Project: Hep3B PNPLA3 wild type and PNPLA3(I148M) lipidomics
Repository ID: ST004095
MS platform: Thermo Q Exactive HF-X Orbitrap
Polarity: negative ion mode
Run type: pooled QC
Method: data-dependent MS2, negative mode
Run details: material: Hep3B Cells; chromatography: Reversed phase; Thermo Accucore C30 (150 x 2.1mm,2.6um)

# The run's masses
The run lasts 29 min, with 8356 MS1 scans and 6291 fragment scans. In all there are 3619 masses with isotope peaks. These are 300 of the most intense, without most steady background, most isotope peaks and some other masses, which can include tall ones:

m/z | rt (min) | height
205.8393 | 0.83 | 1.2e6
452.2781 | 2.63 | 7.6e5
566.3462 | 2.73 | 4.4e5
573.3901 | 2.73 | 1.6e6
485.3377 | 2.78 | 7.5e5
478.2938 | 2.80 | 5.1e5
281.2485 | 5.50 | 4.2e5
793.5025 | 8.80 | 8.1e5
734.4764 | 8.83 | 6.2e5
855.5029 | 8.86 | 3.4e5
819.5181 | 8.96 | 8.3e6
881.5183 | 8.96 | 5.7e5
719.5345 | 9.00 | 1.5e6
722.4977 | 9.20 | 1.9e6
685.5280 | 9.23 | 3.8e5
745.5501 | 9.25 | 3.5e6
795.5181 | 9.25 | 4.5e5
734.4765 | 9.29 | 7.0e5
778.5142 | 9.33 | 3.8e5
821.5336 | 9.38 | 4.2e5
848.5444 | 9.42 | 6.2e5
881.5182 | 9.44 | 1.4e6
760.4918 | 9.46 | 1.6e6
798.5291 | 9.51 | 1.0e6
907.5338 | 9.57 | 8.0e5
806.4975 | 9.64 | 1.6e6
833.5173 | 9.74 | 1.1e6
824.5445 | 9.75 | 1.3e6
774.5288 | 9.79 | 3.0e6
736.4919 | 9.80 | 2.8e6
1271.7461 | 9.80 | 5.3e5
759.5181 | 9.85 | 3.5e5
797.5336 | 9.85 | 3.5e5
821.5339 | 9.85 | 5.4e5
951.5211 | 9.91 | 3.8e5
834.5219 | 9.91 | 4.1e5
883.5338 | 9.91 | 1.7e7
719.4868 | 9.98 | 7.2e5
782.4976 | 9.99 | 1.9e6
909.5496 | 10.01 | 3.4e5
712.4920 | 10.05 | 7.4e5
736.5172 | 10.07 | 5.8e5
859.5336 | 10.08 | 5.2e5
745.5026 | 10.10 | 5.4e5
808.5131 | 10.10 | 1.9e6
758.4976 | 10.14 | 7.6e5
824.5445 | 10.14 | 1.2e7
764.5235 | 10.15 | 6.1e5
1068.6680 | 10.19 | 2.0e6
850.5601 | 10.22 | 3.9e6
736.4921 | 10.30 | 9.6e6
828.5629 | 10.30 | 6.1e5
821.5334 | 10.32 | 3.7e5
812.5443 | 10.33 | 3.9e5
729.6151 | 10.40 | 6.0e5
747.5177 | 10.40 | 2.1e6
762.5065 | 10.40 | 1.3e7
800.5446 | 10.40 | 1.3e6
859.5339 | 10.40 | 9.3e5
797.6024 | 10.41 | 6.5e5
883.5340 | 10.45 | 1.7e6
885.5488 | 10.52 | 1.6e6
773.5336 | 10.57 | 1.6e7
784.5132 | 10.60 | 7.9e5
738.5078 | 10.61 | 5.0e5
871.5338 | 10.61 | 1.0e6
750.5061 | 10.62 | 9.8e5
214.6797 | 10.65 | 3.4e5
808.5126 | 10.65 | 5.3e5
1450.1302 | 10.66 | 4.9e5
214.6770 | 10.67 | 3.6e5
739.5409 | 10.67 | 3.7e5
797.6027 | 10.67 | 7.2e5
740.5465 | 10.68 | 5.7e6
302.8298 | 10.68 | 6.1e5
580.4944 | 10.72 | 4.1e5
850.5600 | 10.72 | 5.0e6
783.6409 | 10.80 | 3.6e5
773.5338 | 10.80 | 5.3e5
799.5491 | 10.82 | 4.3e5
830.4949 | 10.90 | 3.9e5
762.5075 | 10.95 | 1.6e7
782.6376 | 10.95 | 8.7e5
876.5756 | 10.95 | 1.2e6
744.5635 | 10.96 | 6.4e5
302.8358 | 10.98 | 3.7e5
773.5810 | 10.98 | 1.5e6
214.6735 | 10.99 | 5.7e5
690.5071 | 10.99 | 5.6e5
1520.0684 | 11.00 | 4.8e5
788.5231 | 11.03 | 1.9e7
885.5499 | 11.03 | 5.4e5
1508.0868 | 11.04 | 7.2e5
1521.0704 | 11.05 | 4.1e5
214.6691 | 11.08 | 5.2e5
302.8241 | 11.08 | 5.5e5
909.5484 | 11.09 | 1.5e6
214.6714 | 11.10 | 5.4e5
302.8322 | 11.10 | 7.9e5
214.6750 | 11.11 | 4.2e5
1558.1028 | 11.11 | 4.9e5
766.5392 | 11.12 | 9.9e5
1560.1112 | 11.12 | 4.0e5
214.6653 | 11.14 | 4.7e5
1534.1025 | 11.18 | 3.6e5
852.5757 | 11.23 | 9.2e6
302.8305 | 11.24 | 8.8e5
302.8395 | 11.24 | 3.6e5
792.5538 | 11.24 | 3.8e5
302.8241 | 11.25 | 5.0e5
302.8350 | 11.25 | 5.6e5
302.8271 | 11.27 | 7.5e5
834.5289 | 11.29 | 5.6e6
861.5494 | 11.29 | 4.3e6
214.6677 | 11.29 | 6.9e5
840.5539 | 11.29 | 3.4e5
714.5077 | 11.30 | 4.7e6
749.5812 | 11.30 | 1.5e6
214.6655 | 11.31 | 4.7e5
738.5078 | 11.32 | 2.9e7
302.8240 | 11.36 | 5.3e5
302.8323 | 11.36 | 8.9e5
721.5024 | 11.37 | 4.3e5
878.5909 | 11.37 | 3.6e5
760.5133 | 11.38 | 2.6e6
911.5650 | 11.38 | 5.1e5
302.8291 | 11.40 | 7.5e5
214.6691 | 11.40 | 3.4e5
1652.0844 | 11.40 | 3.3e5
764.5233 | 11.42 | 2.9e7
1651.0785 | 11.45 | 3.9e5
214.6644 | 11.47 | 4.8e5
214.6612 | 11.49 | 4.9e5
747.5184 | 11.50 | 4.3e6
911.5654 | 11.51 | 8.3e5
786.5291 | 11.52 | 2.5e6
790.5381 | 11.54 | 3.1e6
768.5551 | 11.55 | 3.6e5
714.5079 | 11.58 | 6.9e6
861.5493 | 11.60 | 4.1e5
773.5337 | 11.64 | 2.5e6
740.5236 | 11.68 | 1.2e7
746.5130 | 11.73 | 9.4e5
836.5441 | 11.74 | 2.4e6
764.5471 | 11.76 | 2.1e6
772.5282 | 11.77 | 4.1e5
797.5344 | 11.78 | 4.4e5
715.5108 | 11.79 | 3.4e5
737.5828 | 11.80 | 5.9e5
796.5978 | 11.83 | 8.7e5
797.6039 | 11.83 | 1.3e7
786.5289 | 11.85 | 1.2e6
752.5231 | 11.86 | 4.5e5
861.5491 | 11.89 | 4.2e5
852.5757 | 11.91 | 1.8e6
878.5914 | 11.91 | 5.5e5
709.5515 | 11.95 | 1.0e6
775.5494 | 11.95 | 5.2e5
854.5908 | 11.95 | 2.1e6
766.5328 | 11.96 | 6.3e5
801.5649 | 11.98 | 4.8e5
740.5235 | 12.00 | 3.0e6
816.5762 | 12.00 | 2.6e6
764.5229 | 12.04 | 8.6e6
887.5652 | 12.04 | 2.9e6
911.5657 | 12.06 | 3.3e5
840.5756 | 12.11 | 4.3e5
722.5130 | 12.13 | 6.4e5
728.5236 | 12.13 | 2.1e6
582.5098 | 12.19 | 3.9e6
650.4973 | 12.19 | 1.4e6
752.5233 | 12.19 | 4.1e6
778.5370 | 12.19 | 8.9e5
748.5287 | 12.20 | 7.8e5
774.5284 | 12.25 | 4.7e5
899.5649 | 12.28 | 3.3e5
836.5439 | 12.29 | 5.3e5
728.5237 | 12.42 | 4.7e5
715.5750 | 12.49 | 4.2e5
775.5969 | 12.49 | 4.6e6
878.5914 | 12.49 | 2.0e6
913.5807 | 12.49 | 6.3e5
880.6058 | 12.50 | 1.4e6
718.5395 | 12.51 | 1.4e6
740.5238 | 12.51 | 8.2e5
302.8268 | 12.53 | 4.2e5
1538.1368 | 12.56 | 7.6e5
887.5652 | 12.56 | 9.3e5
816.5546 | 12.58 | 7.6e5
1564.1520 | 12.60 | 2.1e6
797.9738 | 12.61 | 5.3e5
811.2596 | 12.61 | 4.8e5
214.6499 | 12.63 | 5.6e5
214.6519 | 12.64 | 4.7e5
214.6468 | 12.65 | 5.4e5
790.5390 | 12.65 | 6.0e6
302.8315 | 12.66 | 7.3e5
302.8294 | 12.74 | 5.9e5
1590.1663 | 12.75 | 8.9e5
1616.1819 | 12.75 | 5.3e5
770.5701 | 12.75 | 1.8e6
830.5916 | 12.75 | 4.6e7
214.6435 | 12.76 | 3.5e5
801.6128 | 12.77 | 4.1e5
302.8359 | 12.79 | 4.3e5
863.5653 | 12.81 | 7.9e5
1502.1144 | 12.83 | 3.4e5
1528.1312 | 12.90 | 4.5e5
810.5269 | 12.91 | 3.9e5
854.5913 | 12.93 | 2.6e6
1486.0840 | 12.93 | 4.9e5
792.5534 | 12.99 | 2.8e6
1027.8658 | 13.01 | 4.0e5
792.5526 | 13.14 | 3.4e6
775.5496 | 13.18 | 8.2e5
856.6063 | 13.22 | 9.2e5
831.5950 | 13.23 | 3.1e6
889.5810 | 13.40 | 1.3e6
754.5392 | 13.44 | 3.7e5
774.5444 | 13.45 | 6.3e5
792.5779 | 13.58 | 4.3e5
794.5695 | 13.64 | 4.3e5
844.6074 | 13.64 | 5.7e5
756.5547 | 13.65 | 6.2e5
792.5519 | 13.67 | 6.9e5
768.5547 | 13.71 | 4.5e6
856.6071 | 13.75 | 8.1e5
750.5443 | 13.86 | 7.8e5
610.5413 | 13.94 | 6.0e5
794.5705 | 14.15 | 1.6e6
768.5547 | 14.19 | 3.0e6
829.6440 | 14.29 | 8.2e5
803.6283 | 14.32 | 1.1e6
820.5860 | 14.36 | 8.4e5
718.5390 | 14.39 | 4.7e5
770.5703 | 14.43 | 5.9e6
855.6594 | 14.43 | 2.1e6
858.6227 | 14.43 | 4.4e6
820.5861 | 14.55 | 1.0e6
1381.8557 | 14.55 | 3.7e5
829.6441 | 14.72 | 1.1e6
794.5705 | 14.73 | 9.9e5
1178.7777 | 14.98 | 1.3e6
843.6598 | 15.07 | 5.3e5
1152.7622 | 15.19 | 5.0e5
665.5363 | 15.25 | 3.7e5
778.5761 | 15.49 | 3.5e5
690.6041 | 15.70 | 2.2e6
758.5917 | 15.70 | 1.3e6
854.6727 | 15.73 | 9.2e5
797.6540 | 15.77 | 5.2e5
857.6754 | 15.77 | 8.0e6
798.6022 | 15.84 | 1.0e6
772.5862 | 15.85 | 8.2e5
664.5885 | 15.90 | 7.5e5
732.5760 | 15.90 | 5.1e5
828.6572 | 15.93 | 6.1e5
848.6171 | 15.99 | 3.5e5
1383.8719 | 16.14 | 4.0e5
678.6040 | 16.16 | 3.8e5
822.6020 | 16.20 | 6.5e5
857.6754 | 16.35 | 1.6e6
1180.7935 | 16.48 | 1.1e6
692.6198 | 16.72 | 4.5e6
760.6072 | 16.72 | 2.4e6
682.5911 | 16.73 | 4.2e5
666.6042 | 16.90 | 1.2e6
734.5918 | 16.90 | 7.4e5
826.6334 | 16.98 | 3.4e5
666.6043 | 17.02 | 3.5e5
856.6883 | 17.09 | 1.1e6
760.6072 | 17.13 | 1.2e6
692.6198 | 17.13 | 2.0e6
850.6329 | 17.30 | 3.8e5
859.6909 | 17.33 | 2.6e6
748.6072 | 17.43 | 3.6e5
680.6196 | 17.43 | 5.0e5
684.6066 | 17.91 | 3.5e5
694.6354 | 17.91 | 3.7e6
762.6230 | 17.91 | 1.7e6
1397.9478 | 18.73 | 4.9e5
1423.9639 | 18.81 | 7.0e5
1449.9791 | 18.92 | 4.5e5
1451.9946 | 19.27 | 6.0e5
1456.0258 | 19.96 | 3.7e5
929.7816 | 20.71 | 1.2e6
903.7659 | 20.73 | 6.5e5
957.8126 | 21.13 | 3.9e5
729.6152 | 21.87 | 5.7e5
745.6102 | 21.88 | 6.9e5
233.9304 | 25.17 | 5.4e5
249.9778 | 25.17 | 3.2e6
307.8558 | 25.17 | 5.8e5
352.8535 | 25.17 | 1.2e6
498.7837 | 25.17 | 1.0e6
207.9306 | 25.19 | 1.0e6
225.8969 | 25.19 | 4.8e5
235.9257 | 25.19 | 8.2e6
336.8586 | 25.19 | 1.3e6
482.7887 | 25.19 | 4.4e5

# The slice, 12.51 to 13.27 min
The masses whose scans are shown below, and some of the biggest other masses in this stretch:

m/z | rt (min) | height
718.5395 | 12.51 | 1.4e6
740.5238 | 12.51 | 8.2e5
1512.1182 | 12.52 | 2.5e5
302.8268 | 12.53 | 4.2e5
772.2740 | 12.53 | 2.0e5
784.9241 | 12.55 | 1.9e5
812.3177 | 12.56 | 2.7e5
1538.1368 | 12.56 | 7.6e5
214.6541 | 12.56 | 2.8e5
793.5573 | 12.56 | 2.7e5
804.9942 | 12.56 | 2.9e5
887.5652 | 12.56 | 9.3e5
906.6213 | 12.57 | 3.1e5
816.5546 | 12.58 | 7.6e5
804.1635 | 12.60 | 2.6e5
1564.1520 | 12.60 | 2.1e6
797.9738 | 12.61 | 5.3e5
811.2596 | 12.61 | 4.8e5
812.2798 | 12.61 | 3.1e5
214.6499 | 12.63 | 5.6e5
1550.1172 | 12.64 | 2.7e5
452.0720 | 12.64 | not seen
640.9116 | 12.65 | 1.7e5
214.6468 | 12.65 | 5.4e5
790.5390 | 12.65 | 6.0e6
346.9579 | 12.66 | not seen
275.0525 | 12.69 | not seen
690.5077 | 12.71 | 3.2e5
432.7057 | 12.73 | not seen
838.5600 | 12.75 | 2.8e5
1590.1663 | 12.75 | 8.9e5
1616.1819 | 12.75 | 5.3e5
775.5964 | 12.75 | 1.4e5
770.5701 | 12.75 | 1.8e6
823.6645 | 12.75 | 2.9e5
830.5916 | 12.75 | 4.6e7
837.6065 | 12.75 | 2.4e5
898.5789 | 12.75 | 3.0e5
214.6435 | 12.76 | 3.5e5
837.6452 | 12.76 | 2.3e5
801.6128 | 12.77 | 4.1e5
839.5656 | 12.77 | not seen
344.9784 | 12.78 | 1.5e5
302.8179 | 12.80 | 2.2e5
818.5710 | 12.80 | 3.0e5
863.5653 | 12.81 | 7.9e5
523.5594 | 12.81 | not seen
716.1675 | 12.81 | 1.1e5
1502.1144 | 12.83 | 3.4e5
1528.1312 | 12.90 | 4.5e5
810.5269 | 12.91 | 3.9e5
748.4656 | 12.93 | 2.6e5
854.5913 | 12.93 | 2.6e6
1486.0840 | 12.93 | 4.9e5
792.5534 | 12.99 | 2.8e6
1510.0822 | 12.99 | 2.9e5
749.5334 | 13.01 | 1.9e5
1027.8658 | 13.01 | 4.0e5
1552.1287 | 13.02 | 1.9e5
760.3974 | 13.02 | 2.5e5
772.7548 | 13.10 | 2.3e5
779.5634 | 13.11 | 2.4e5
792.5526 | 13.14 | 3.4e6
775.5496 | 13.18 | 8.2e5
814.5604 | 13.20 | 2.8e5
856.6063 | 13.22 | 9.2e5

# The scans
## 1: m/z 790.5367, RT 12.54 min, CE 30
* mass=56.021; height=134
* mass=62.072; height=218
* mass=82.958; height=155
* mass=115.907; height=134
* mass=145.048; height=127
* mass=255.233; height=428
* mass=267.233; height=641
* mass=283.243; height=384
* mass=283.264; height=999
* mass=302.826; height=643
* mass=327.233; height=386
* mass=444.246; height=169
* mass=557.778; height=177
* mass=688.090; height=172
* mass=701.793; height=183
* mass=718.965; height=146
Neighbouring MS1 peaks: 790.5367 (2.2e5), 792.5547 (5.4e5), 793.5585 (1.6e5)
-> C45H77NO8P-; most likely C45H78NO8P as [M-H]-. No structure assigned. Confidence 0.83. Class: Glycerophospholipids. A better scan would help confirm this.
Annotated peaks:
  255.233 C16H31O2-
  267.233 C17H31O2-
  283.243 C21H31-
  283.264 C18H35O2-
  327.233 C22H31O2-

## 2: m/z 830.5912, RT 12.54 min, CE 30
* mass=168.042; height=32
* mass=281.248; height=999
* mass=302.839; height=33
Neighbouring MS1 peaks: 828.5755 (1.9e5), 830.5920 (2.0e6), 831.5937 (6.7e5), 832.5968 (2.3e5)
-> C45H85NO10P-; most likely C44H84NO8P as [M+HCOO]-. No structure assigned. Confidence 0.92. Class: Glycerophospholipids.
Annotated peaks:
  281.248 C18H33O2-

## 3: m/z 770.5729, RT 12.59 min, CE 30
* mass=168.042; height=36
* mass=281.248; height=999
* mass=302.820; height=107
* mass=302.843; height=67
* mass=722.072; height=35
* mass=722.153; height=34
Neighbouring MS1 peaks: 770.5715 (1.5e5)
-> Likely the lipid PE 38:2 (C43H82NO8P, [M-H]-). A better scan would help confirm this. Confidence 0.77.
Annotated peaks:
  281.248 C18H33O2-

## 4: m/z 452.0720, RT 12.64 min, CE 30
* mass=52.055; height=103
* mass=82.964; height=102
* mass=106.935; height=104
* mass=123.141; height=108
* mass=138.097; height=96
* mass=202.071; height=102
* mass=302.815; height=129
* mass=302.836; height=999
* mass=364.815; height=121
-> Likely inorganic or metal-containing ion. Confidence 0.65.

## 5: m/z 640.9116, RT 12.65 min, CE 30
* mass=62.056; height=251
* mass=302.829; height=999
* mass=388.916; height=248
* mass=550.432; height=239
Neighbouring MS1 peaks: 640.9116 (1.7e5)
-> Likely inorganic or metal-containing ion. Confidence 0.65.

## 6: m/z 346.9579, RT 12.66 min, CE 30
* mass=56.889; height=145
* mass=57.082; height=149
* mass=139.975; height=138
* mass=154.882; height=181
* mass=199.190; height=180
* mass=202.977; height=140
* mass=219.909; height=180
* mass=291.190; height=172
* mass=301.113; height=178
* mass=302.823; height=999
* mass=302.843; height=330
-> Likely inorganic or metal-containing ion. Confidence 0.65.

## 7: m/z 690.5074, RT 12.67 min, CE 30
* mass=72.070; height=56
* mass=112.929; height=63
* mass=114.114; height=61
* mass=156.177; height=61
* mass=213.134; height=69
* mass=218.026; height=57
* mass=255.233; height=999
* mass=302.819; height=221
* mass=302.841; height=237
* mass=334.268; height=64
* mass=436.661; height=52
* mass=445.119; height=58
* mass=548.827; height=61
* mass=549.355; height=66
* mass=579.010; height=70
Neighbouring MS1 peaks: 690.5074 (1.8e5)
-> Tentatively the lipid PE 32:0 (C37H74NO8P, [M-H]-). Confidence 0.60.
Annotated peaks:
  156.177 C10H22N-
  255.233 C16H31O2-
  549.355 C28H54O8P- loss of C9H19N

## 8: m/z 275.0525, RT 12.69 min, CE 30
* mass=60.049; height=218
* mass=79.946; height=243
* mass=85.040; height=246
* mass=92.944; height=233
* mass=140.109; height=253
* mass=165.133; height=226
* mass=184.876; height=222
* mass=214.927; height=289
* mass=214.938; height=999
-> Likely inorganic or metal-containing ion. Confidence 0.65.

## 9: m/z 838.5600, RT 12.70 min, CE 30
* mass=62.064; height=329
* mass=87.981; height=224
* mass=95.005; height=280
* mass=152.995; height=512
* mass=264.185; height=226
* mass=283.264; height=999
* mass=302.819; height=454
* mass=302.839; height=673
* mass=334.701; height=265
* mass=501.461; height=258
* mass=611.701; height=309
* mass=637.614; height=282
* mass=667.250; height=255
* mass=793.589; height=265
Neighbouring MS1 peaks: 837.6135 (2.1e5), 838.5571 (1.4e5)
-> Best ion formula, uncertain: C44H82NNaO10P-. This ion alone may not settle the call.

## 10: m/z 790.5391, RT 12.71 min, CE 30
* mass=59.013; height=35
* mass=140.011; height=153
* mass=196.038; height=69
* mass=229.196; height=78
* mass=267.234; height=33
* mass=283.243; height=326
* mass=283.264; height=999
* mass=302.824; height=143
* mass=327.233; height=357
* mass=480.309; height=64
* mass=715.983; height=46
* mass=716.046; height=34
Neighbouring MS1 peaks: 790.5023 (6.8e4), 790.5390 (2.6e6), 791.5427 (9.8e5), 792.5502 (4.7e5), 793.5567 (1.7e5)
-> Fragments are those of a phosphatidylethanolamine. Mass fits PE 18:0_22:6, C45H78NO8P, as [M-H]-.
Annotated peaks:
  140.011 C2H7NO4P-
  196.038 C5H11NO5P-
  229.196 C17H25-
  283.243 C21H31-
  283.264 C18H35O2-
  327.233 C22H31O2-
  480.309 C23H47NO7P-

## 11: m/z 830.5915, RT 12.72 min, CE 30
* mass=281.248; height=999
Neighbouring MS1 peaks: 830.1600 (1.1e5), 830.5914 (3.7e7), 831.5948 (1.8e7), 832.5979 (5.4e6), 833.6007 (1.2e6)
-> C45H85NO10P-; most likely C44H84NO8P as [M+HCOO]-. No structure assigned. Confidence 0.93. Class: Glycerophospholipids.
Annotated peaks:
  281.248 C18H33O2-

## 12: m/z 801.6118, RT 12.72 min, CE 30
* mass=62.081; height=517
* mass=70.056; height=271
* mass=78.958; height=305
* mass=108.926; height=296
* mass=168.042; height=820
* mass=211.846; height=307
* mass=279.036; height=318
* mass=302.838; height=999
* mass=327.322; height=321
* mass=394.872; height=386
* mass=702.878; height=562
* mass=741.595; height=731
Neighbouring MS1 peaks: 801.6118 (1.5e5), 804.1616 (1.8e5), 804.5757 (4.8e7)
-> sphingomyelin; SM 38:2;O2; C43H85N2O6P; [M+HCOO]-.
Annotated peaks:
  78.958 O3P-
  168.042 C4H11NO4P-

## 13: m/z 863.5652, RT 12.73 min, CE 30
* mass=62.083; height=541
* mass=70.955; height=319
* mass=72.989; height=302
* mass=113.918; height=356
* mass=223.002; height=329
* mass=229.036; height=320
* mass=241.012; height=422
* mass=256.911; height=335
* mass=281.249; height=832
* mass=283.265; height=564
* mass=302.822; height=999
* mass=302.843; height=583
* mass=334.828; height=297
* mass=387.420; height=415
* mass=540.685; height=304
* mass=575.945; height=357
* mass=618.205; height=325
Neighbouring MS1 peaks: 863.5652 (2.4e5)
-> phosphatidylinositol; PI 18:0_18:1; C45H85O13P; [M-H]-.
Annotated peaks:
  223.002 C6H8O7P-
  229.036 C9H9O7-
  241.012 C6H10O8P-
  281.249 C18H33O2-
  283.265 C18H35O2-

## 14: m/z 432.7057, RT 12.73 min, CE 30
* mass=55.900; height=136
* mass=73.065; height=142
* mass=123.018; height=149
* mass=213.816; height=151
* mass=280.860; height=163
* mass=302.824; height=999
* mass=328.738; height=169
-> Likely inorganic or metal-containing ion. Confidence 0.65.

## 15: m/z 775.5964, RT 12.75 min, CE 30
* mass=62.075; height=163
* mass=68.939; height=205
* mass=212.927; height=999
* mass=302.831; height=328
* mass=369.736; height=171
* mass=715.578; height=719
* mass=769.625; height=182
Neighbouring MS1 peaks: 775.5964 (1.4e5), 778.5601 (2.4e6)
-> Best ion formula, uncertain: C42H84N2O8P-. Some main peaks are unassigned, so the spectrum may be mixed.

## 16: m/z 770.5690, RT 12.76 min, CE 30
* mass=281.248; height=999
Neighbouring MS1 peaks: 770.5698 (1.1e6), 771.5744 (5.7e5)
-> C43H81NO8P-; most likely C43H82NO8P as [M-H]-. No structure assigned. Confidence 0.97. Class: Glycerophospholipids.
Annotated peaks:
  281.248 C18H33O2-
Ranked candidates for C43H82NO8P [M-H]-:
  PE-NMe2(18:1(11Z)/18:1(9Z)), CCCCCCC=CCCCCCCCCCC(=O)OCC(COP(=O)(O)OCCN(C)C)OC(=O)CCCCCCCC=CCCCCCCCC: 0.11
  other: 0.89

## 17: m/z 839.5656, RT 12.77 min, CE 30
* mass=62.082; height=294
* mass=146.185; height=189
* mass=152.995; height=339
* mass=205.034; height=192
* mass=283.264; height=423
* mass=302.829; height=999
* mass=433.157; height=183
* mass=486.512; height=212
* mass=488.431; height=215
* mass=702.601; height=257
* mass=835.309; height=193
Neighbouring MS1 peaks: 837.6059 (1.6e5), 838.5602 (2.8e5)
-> Best ion formula, uncertain: C46H81NO10P-. What was isolated is the M+1 isotope of that ion.

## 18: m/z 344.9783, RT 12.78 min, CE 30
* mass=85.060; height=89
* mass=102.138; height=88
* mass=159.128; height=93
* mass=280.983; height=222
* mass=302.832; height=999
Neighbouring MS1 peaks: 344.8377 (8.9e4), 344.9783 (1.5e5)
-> Likely inorganic or metal-containing ion. Confidence 0.65.

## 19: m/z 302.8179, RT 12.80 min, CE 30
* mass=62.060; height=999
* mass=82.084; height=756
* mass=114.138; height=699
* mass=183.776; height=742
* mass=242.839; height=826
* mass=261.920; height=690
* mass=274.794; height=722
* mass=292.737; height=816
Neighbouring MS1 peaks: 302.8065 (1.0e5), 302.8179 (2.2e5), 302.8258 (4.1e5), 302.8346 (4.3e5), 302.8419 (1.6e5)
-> Likely inorganic or metal-containing ion. Confidence 0.65. The spectrum may be mixed.

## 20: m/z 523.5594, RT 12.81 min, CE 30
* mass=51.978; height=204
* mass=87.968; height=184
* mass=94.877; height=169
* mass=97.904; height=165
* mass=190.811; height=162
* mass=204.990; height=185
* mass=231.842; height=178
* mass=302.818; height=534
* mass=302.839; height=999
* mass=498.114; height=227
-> Likely inorganic or metal-containing ion. Confidence 0.65.

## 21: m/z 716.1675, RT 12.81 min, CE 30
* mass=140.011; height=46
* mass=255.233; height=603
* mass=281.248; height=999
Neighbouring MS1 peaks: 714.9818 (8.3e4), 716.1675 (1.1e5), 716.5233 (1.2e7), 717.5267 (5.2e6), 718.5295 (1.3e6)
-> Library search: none. Formula candidates: C29H34NO20-, score 0.94. If right, neutral C29H35NO20, [M-H]-. The spectrum may be mixed.

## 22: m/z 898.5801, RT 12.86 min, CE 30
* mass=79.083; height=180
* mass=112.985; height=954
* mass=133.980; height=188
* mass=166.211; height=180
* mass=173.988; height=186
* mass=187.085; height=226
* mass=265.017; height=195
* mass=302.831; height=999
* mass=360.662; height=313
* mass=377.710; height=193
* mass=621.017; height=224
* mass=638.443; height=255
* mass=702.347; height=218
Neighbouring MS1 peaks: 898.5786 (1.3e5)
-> This mass peaks at the same time as that of scan 2, and together they fit one molecule, C44H84NO8P, as [M+HCOO]- there and [M+HCOO+HCOONa]- here. So this ion is probably C46H86NNaO12P-.

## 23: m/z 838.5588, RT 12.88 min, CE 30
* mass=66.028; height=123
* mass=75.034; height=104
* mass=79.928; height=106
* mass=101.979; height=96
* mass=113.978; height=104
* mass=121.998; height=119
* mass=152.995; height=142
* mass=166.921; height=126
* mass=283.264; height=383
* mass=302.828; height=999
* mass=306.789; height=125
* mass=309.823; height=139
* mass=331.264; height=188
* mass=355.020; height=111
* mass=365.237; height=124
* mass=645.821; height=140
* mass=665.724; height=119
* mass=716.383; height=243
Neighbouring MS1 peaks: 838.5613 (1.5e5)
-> The ion is C44H82NNaO10P-. This ion alone may not settle the call. Some main peaks are unassigned, so the spectrum may be mixed.

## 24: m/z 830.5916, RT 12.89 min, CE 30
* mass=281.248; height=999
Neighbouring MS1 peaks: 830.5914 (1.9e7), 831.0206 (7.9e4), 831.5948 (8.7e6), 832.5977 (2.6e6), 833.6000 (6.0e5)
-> C45H85NO10P-; most likely C44H84NO8P as [M+HCOO]-. No structure assigned. Confidence 0.93. Class: Glycerophospholipids.
Annotated peaks:
  281.248 C18H33O2-

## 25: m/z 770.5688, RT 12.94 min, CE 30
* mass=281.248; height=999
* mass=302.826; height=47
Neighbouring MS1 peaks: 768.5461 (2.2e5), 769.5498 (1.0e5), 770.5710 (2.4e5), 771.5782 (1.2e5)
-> C43H81NO8P-; most likely C43H82NO8P as [M-H]-. No structure assigned. Confidence 0.97. Class: Glycerophospholipids.
Annotated peaks:
  281.248 C18H33O2-
Ranked candidates for C43H82NO8P [M-H]-:
  PE-NMe2(18:1(11Z)/18:1(9Z)), CCCCCCC=CCCCCCCCCCC(=O)OCC(COP(=O)(O)OCCN(C)C)OC(=O)CCCCCCCC=CCCCCCCCC: 0.11
  other: 0.89

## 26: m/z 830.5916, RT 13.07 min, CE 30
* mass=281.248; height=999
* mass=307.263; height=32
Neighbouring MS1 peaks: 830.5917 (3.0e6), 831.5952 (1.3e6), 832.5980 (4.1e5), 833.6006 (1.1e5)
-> C45H85NO10P-; most likely C44H84NO8P as [M+HCOO]-. No structure assigned. Confidence 0.93. Class: Glycerophospholipids.
Annotated peaks:
  281.248 C18H33O2-

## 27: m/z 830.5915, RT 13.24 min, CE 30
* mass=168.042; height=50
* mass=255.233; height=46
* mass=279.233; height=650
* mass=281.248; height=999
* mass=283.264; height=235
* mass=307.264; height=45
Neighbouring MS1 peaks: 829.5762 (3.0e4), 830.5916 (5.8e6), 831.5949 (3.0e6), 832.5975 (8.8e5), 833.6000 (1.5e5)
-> Tentatively the lipid PC 36:2 (C44H84NO8P, [M+HCOO]-). Confidence 0.52.
Annotated peaks:
  168.042 C4H11NO4P-
  255.233 C16H31O2-
  279.233 C18H31O2-
  281.248 C18H33O2-
  283.264 C18H35O2-
  307.264 C20H35O2-

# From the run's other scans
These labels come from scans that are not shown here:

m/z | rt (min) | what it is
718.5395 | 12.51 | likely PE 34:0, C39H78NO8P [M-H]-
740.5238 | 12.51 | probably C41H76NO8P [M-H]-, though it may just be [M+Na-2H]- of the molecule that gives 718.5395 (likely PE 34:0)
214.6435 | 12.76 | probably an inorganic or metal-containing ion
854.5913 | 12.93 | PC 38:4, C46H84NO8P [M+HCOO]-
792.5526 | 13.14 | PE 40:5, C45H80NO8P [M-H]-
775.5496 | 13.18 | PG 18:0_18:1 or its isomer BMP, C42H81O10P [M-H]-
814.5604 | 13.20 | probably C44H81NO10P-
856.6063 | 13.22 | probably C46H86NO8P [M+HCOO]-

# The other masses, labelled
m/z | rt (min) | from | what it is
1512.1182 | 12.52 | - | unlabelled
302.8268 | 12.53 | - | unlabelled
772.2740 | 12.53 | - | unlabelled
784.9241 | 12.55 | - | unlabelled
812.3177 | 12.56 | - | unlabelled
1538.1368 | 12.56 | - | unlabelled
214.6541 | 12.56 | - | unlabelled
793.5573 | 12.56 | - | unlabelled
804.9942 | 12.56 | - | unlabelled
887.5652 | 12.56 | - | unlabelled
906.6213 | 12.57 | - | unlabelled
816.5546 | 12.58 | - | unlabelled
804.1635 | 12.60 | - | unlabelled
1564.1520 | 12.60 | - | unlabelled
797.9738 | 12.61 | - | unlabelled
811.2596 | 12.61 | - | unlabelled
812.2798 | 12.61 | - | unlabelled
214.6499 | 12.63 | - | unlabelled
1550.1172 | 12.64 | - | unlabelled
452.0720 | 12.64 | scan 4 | probably an inorganic or metal-containing ion (not in the survey scan, so doubtful)
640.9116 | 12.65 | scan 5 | probably an inorganic or metal-containing ion
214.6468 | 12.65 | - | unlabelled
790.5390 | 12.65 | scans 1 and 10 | PE 18:0_22:6, C45H78NO8P [M-H]-
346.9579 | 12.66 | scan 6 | probably an inorganic or metal-containing ion (not in the survey scan, so doubtful)
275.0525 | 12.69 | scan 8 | probably an inorganic or metal-containing ion (not in the survey scan, so doubtful)
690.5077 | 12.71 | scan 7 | tentatively PE 32:0, C37H74NO8P [M-H]-
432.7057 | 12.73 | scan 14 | probably an inorganic or metal-containing ion (not in the survey scan, so doubtful)
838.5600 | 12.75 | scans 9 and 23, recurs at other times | tentatively C44H82NNaO10P- (perhaps background, or a peak's tail)
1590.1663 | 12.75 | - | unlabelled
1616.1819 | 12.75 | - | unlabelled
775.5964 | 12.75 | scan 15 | tentatively C42H84N2O8P- (the spectrum may be mixed)
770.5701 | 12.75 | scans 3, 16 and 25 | likely PE 38:2, C43H82NO8P [M-H]-
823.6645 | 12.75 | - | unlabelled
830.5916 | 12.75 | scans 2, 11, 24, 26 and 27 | tentatively PC 36:2, C44H84NO8P [M+HCOO]-
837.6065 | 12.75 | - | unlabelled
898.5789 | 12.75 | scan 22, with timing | probably [M+HCOO+HCOONa]- of the molecule that gives 830.5916 (tentatively PC 36:2)
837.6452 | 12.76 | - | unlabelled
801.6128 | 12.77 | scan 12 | SM 38:2;O2, C43H85N2O6P [M+HCOO]-
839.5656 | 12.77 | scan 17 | perhaps an isotope peak of C46H81NO10P- (not in the survey scan, so doubtful)
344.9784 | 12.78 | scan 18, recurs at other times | probably an inorganic or metal-containing ion (perhaps background, or a peak's tail)
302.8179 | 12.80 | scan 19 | probably an inorganic or metal-containing ion
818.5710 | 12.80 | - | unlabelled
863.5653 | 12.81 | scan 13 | PI 18:0_18:1, C45H85O13P [M-H]-
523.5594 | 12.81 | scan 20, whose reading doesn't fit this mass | unlabelled
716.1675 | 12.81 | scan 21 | unlabelled
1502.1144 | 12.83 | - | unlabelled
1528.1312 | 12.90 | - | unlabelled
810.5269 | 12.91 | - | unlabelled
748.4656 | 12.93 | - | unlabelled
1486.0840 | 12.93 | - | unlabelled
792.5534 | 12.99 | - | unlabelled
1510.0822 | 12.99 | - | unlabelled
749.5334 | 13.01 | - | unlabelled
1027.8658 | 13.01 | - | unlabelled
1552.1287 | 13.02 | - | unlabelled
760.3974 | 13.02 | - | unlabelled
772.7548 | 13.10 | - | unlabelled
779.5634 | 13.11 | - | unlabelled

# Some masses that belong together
- At 12.75 min, 2 masses probably come from one molecule, tentatively PC 36:2 (C44H84NO8P): 830.5916 [M+HCOO]- and 898.5789 [M+HCOO+HCOONa]-.